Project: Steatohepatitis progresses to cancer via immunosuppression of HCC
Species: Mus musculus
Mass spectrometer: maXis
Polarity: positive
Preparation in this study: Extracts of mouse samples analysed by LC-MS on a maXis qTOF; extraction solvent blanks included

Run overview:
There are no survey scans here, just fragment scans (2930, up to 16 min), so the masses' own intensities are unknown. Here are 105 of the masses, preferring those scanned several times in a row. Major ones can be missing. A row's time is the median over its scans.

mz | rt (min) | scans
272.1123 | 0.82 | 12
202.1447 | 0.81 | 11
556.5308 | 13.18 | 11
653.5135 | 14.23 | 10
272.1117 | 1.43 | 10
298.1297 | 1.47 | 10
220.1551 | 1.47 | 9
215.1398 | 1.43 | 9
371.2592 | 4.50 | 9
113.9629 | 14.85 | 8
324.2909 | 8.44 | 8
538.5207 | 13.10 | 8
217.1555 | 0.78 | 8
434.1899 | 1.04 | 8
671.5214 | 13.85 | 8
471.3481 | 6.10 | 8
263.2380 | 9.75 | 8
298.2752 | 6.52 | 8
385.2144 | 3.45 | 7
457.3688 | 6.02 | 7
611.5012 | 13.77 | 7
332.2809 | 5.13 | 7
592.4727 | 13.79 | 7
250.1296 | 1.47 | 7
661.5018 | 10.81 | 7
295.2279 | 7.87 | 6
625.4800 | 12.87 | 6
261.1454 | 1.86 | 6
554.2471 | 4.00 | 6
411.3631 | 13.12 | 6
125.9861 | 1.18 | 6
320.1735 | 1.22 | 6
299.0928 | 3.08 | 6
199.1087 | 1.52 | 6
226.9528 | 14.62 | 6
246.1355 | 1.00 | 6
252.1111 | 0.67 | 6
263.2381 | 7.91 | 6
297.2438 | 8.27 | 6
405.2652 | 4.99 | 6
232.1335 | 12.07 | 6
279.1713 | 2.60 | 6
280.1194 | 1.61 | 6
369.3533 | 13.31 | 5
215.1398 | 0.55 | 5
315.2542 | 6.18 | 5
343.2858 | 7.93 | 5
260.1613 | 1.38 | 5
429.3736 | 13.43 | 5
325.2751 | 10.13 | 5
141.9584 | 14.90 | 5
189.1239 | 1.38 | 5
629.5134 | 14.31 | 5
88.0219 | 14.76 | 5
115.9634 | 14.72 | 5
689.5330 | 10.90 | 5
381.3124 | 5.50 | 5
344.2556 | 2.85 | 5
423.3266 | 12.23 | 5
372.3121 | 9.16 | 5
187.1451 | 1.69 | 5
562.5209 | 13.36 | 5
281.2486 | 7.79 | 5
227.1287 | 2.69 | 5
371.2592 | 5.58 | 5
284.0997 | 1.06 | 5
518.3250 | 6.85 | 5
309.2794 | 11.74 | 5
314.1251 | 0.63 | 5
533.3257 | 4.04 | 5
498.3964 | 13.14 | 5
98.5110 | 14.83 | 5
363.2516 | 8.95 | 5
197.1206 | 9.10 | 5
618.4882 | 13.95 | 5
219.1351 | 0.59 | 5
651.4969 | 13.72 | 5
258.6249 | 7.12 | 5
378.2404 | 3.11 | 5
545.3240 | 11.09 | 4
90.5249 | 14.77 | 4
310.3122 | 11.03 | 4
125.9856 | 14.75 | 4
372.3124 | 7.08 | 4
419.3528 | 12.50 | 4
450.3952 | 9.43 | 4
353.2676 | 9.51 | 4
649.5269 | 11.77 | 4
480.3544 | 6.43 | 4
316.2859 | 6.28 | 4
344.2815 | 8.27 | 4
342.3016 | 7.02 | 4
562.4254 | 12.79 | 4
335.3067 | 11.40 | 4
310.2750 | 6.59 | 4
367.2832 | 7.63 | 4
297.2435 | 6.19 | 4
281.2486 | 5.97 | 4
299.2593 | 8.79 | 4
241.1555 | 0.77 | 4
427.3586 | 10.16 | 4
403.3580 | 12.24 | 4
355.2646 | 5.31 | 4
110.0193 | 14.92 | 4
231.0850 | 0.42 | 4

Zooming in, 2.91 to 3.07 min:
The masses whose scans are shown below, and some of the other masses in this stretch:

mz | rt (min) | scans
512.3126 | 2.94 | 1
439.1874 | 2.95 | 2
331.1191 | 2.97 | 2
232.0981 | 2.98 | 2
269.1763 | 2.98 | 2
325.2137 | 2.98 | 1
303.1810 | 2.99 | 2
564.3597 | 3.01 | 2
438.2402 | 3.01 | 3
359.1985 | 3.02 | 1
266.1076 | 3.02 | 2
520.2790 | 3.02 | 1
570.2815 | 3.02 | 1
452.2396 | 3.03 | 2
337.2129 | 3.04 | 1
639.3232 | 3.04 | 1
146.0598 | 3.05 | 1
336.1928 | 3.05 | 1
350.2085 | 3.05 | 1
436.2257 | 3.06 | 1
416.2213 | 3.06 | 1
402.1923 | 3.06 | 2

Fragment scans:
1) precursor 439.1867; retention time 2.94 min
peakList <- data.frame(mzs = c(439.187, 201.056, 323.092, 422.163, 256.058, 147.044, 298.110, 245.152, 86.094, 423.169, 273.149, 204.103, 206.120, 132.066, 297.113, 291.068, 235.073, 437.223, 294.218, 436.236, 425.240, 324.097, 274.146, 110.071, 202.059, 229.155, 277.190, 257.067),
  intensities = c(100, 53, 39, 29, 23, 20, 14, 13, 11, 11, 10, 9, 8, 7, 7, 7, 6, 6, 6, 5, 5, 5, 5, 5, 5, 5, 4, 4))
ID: Ion formula probably C24H27N2O6+. This scan alone may not settle the call. (p = 0.87).
Peaks:
- 132.066 C5H10NO3+
- 147.044 C9H7O2+
- 204.103 C12H14NO2+
- 273.149 C17H21O3+
- 297.113 C18H17O4+
- 323.092 C19H15O5+
- 439.187 C24H27N2O6+ (precursor)

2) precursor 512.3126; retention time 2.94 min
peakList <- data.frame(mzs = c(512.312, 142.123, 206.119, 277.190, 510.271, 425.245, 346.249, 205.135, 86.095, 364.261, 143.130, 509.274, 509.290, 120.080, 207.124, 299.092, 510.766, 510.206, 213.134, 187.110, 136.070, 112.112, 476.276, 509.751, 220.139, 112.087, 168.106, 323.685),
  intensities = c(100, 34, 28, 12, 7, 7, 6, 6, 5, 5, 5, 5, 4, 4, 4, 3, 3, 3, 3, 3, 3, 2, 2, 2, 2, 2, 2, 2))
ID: Fragments with one fitting formula: 142.123 C8H16NO+, 120.080 C8H10N+, 112.112 C7H14N+, 86.095 C5H12N+. Possible markers: 86.095 (leucine or isoleucine immonium).

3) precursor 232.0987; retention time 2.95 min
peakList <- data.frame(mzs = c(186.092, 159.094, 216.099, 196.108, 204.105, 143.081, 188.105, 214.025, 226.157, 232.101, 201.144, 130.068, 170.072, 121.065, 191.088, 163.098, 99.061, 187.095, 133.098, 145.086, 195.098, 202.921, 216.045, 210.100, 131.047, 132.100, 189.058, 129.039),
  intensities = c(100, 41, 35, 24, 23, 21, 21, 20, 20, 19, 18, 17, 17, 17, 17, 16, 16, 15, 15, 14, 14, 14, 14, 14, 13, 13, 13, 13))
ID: The ion is C13H14NO3+. This scan alone may not settle the call. Much of the strong signal is not assigned to this ion.

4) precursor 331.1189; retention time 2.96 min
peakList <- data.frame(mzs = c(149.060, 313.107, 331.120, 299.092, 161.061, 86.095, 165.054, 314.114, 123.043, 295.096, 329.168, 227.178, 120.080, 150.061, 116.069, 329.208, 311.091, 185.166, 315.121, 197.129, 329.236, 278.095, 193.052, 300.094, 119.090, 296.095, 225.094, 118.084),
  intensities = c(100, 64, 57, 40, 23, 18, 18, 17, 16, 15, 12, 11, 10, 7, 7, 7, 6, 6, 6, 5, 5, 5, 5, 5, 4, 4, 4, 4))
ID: Precursor loses H2O to 313.107, CH4O to 299.092, 2 H2O to 295.096. Fragments with one fitting formula: 120.080 C8H10N+.

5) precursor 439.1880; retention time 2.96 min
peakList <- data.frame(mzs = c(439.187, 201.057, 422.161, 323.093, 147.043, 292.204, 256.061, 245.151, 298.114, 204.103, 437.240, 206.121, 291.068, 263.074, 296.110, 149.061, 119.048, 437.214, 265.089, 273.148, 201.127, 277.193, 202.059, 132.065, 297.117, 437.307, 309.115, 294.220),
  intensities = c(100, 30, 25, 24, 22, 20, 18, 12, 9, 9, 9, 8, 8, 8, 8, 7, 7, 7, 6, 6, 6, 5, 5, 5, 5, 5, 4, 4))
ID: Ion formula probably C24H27N2O6+. (p = 0.76).
Peaks:
- 119.048 C8H7O+
- 132.065 C5H10NO3+
- 147.043 C9H7O2+
- 149.061 C9H9O2+
- 201.127 C14H17O+
- 204.103 C12H14NO2+
- 256.061 C14H10NO4+
- 273.148 C17H21O3+
- 292.204 C21H26N+
- 309.115 C22H15NO+•
- 323.093 C22H13NO2+•
- 422.161 C24H24NO6+ (loss of NH3)
- 439.187 C24H27N2O6+ (precursor)

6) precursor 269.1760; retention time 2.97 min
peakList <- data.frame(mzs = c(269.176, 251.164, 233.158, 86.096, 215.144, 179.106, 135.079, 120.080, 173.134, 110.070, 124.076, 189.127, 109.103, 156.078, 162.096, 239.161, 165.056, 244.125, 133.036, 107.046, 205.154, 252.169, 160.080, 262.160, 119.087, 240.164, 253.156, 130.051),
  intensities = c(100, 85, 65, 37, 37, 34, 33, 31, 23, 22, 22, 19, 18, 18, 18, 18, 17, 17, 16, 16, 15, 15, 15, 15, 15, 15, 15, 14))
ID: Precursor loses H2O to 251.164, 3 H2O to 215.144. Fragments with one fitting formula: 120.080 C8H10N+, 86.096 C5H12N+. Possible markers: 120.080 (phenylalanine immonium), 86.096 (leucine or isoleucine immonium).

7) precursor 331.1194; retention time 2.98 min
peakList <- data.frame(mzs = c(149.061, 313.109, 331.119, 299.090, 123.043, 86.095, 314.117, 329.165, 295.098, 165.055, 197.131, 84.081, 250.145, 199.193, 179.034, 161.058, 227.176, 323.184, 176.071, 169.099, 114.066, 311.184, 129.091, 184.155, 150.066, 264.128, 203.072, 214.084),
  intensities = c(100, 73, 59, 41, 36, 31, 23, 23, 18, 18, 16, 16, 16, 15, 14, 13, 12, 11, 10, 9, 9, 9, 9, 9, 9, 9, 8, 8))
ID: Precursor loses H2O to 313.109, 2 H2O to 295.098. Fragments with one fitting formula: 114.066 C4H8N3O+, 84.081 C5H10N+. Possible markers: 84.081 (lysine or pipecolate immonium). Candidate ion formulas, none certain: C11H19N6O4S+, score 0.17.

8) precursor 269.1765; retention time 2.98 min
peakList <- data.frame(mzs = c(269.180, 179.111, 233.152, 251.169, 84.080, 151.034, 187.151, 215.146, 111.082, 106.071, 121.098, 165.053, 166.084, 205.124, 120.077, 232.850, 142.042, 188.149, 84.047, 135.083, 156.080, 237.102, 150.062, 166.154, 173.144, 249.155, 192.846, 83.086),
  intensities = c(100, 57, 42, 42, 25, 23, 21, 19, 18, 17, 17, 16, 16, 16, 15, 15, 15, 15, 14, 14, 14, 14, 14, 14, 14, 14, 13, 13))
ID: Fragments with one fitting formula: 156.080 C11H10N+, 84.080 C5H10N+, 83.086 C6H11+. Possible markers: 84.080 (lysine or pipecolate immonium).

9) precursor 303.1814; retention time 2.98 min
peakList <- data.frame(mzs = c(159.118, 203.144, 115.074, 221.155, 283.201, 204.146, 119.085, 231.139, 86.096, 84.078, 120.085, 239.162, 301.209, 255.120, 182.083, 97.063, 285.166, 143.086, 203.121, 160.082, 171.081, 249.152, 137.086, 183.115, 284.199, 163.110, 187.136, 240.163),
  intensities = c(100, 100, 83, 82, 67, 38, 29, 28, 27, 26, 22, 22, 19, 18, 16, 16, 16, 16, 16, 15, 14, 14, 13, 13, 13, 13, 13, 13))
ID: Fragments with one fitting formula: 119.085 C9H11+, 86.096 C5H12N+. Possible markers: 86.096 (leucine or isoleucine immonium).

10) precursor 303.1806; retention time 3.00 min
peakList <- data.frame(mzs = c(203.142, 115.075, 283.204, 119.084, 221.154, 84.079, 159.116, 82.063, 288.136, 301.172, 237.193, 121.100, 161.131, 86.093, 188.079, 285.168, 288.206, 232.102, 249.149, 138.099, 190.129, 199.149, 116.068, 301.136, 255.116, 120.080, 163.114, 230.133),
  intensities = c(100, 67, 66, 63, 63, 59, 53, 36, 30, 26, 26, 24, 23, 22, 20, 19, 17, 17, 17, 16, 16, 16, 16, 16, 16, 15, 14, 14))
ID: Precursor loses H2O to 285.168. Fragments with one fitting formula: 159.116 C12H15+, 120.080 C8H10N+. Possible markers: 120.080 (phenylalanine immonium).

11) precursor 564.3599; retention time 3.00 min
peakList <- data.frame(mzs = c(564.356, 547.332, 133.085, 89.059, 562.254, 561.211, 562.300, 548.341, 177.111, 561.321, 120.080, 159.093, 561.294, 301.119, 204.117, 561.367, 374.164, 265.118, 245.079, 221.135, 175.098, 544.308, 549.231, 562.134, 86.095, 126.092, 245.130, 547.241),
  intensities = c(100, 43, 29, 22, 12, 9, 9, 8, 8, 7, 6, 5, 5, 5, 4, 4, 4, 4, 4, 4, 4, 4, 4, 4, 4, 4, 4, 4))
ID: Likely dodecaethylene glycol, OCCOCCOCCOCCOCCOCCOCCOCCOCCOCCOCCOCCO (C24H50O13, [M+NH4]+). (p = 0.83).
Peaks:
- 89.059 C4H9O2+ (*CCOCCO)
- 133.085 C6H13O3+ (*CCOCCOCCO)
- 547.332 C24H51O13+ (loss of NH3)
- 564.356 C24H54NO13+ (precursor)
Candidates for C24H50O13 [M+NH4]+, with the chance of each:
- dodecaethylene glycol, OCCOCCOCCOCCOCCOCCOCCOCCOCCOCCOCCOCCO (0.83)
- other (0.17)

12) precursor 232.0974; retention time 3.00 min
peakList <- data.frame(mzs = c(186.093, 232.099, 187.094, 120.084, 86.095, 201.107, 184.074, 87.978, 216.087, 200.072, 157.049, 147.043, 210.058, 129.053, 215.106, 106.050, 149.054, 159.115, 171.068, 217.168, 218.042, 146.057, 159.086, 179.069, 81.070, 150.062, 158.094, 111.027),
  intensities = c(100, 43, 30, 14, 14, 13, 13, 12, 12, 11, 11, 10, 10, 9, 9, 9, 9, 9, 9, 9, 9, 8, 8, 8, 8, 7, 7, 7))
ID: Ion formula probably C13H14NO3+.

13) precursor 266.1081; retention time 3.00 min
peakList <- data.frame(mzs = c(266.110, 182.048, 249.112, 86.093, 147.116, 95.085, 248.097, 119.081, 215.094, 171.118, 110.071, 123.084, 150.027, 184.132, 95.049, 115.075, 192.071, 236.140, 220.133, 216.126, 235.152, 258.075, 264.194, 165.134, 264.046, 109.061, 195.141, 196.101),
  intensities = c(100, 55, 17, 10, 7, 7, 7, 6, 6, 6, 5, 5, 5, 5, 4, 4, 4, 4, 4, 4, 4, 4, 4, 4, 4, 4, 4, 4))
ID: Precursor loses H2O to 248.097. Fragments with one fitting formula: 110.071 C5H8N3+.

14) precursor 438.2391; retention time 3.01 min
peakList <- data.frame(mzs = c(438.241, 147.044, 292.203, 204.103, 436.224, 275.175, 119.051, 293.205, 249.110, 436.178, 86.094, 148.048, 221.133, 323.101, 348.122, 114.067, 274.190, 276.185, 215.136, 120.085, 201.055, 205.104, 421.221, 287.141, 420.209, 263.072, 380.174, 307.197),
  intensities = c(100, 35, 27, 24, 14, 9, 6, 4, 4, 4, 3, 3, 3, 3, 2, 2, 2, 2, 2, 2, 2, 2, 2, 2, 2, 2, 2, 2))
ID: Likely Dicoumaroyl Spermidine, O=C(C=Cc1ccc(O)cc1)NCCCCNCCCNC(=O)C=Cc1ccc(O)cc1 (C25H31N3O4, [M+H]+). (p = 0.74).
Peaks:
- 147.044 C9H7O2+ coumaroyl acylium
- 201.055 C12H9O3+
- 221.133 C17H17+
- 249.110 C12H15N3O3+•
- 274.190 C16H24N3O+
- 275.175 C16H23N2O2+
- 292.203 C16H26N3O2+
- 323.101 C18H15N2O4+
- 438.241 C25H32N3O4+ (precursor)
Candidates for C25H31N3O4 [M+H]+, with the chance of each:
- Dicoumaroyl Spermidine, O=C(C=Cc1ccc(O)cc1)NCCCCNCCCNC(=O)C=Cc1ccc(O)cc1 (0.74)
- O=C1CC(c2ccc(O)cc2)NCCCN(C(=O)C=Cc2ccc(O)cc2)CCCCN1 (0.07)
- other (0.19)

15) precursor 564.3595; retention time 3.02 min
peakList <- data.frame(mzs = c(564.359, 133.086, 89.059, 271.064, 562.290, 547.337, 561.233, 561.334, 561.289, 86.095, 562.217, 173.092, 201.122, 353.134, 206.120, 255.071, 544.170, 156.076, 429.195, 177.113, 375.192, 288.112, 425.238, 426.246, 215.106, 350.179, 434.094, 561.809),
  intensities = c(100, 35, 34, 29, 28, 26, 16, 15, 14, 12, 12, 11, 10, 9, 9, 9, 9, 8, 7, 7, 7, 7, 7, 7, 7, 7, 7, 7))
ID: Likely dodecaethylene glycol, OCCOCCOCCOCCOCCOCCOCCOCCOCCOCCOCCOCCO (C24H50O13, [M+NH4]+).

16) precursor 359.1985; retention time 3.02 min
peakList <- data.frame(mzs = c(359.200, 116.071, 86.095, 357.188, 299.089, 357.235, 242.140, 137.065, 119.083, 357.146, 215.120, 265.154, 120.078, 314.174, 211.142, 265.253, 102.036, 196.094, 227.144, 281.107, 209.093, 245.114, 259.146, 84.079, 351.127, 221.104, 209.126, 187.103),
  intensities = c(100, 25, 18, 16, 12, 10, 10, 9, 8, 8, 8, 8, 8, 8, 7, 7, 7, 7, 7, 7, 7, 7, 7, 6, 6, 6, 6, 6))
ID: Precursor loses CH3NO to 314.174. Fragments with one fitting formula: 116.071 C5H10NO2+.

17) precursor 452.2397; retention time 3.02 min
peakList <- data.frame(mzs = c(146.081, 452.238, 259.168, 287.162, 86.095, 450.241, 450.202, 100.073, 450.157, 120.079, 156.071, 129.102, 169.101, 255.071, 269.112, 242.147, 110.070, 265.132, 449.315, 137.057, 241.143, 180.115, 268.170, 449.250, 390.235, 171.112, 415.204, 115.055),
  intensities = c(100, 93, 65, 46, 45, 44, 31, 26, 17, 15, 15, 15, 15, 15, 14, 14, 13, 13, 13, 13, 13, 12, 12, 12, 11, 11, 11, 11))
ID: Fragments with one fitting formula: 169.101 C13H13+, 146.081 C6H12NO3+, 115.055 C9H7+, 110.070 C5H8N3+.

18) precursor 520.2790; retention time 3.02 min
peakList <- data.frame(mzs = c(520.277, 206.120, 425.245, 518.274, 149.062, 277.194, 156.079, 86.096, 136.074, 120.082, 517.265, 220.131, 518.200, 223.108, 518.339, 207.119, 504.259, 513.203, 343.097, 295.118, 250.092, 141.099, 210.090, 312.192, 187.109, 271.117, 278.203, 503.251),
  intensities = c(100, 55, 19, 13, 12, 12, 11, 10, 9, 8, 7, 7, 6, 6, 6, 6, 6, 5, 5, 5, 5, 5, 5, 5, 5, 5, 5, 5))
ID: Fragments with one fitting formula: 120.082 C8H10N+, 86.096 C5H12N+. Possible markers: 86.096 (leucine or isoleucine immonium).

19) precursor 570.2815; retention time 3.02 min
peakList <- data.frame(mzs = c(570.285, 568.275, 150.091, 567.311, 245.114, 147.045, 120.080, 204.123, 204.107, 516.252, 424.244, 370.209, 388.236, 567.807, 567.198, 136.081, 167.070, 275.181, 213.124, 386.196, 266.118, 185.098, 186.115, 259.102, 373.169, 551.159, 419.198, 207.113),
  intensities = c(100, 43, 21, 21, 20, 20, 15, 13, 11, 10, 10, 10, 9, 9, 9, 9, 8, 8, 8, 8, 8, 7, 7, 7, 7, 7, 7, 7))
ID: Fragments with one fitting formula: 120.080 C8H10N+. Possible markers: 120.080 (phenylalanine immonium).

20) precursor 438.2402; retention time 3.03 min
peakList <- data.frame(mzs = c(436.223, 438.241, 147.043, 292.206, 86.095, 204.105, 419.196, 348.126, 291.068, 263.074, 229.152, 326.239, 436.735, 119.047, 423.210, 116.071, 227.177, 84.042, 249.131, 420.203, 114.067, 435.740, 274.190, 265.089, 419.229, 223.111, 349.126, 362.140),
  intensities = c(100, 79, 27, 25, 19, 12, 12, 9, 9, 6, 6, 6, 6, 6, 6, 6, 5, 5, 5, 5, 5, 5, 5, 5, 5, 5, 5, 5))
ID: Ion formula probably C25H32N3O4+.

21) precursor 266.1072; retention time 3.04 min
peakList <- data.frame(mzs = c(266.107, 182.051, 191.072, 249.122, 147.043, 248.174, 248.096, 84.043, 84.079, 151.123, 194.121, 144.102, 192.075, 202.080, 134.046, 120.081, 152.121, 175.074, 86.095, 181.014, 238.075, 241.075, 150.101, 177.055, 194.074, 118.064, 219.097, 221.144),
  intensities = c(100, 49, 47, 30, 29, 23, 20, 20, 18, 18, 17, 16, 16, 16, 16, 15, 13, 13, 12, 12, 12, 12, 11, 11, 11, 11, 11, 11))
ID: Ion formula probably C11H16N5OS+.

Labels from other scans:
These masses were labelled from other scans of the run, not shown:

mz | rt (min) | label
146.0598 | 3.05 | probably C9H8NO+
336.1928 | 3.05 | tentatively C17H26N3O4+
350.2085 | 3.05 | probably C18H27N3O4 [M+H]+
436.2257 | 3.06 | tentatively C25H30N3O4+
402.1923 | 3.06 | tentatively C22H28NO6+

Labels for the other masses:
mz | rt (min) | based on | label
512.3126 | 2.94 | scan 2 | no label
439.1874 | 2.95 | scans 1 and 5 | tentatively C24H27N2O6+
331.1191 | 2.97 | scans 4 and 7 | no label
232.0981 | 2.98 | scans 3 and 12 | probably C13H14NO3+ (the spectrum may be mixed)
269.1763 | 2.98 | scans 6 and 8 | no label
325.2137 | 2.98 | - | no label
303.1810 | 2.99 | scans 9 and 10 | no label
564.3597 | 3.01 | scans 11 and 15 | likely dodecaethylene glycol, C24H50O13 [M+NH4]+, usually a lab contaminant
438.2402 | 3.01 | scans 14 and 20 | likely Dicoumaroyl Spermidine, C25H31N3O4 [M+H]+
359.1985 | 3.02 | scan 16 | no label
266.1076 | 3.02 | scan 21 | tentatively C11H16N5OS+
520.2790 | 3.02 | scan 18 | no label
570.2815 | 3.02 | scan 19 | no label
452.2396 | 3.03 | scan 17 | no label
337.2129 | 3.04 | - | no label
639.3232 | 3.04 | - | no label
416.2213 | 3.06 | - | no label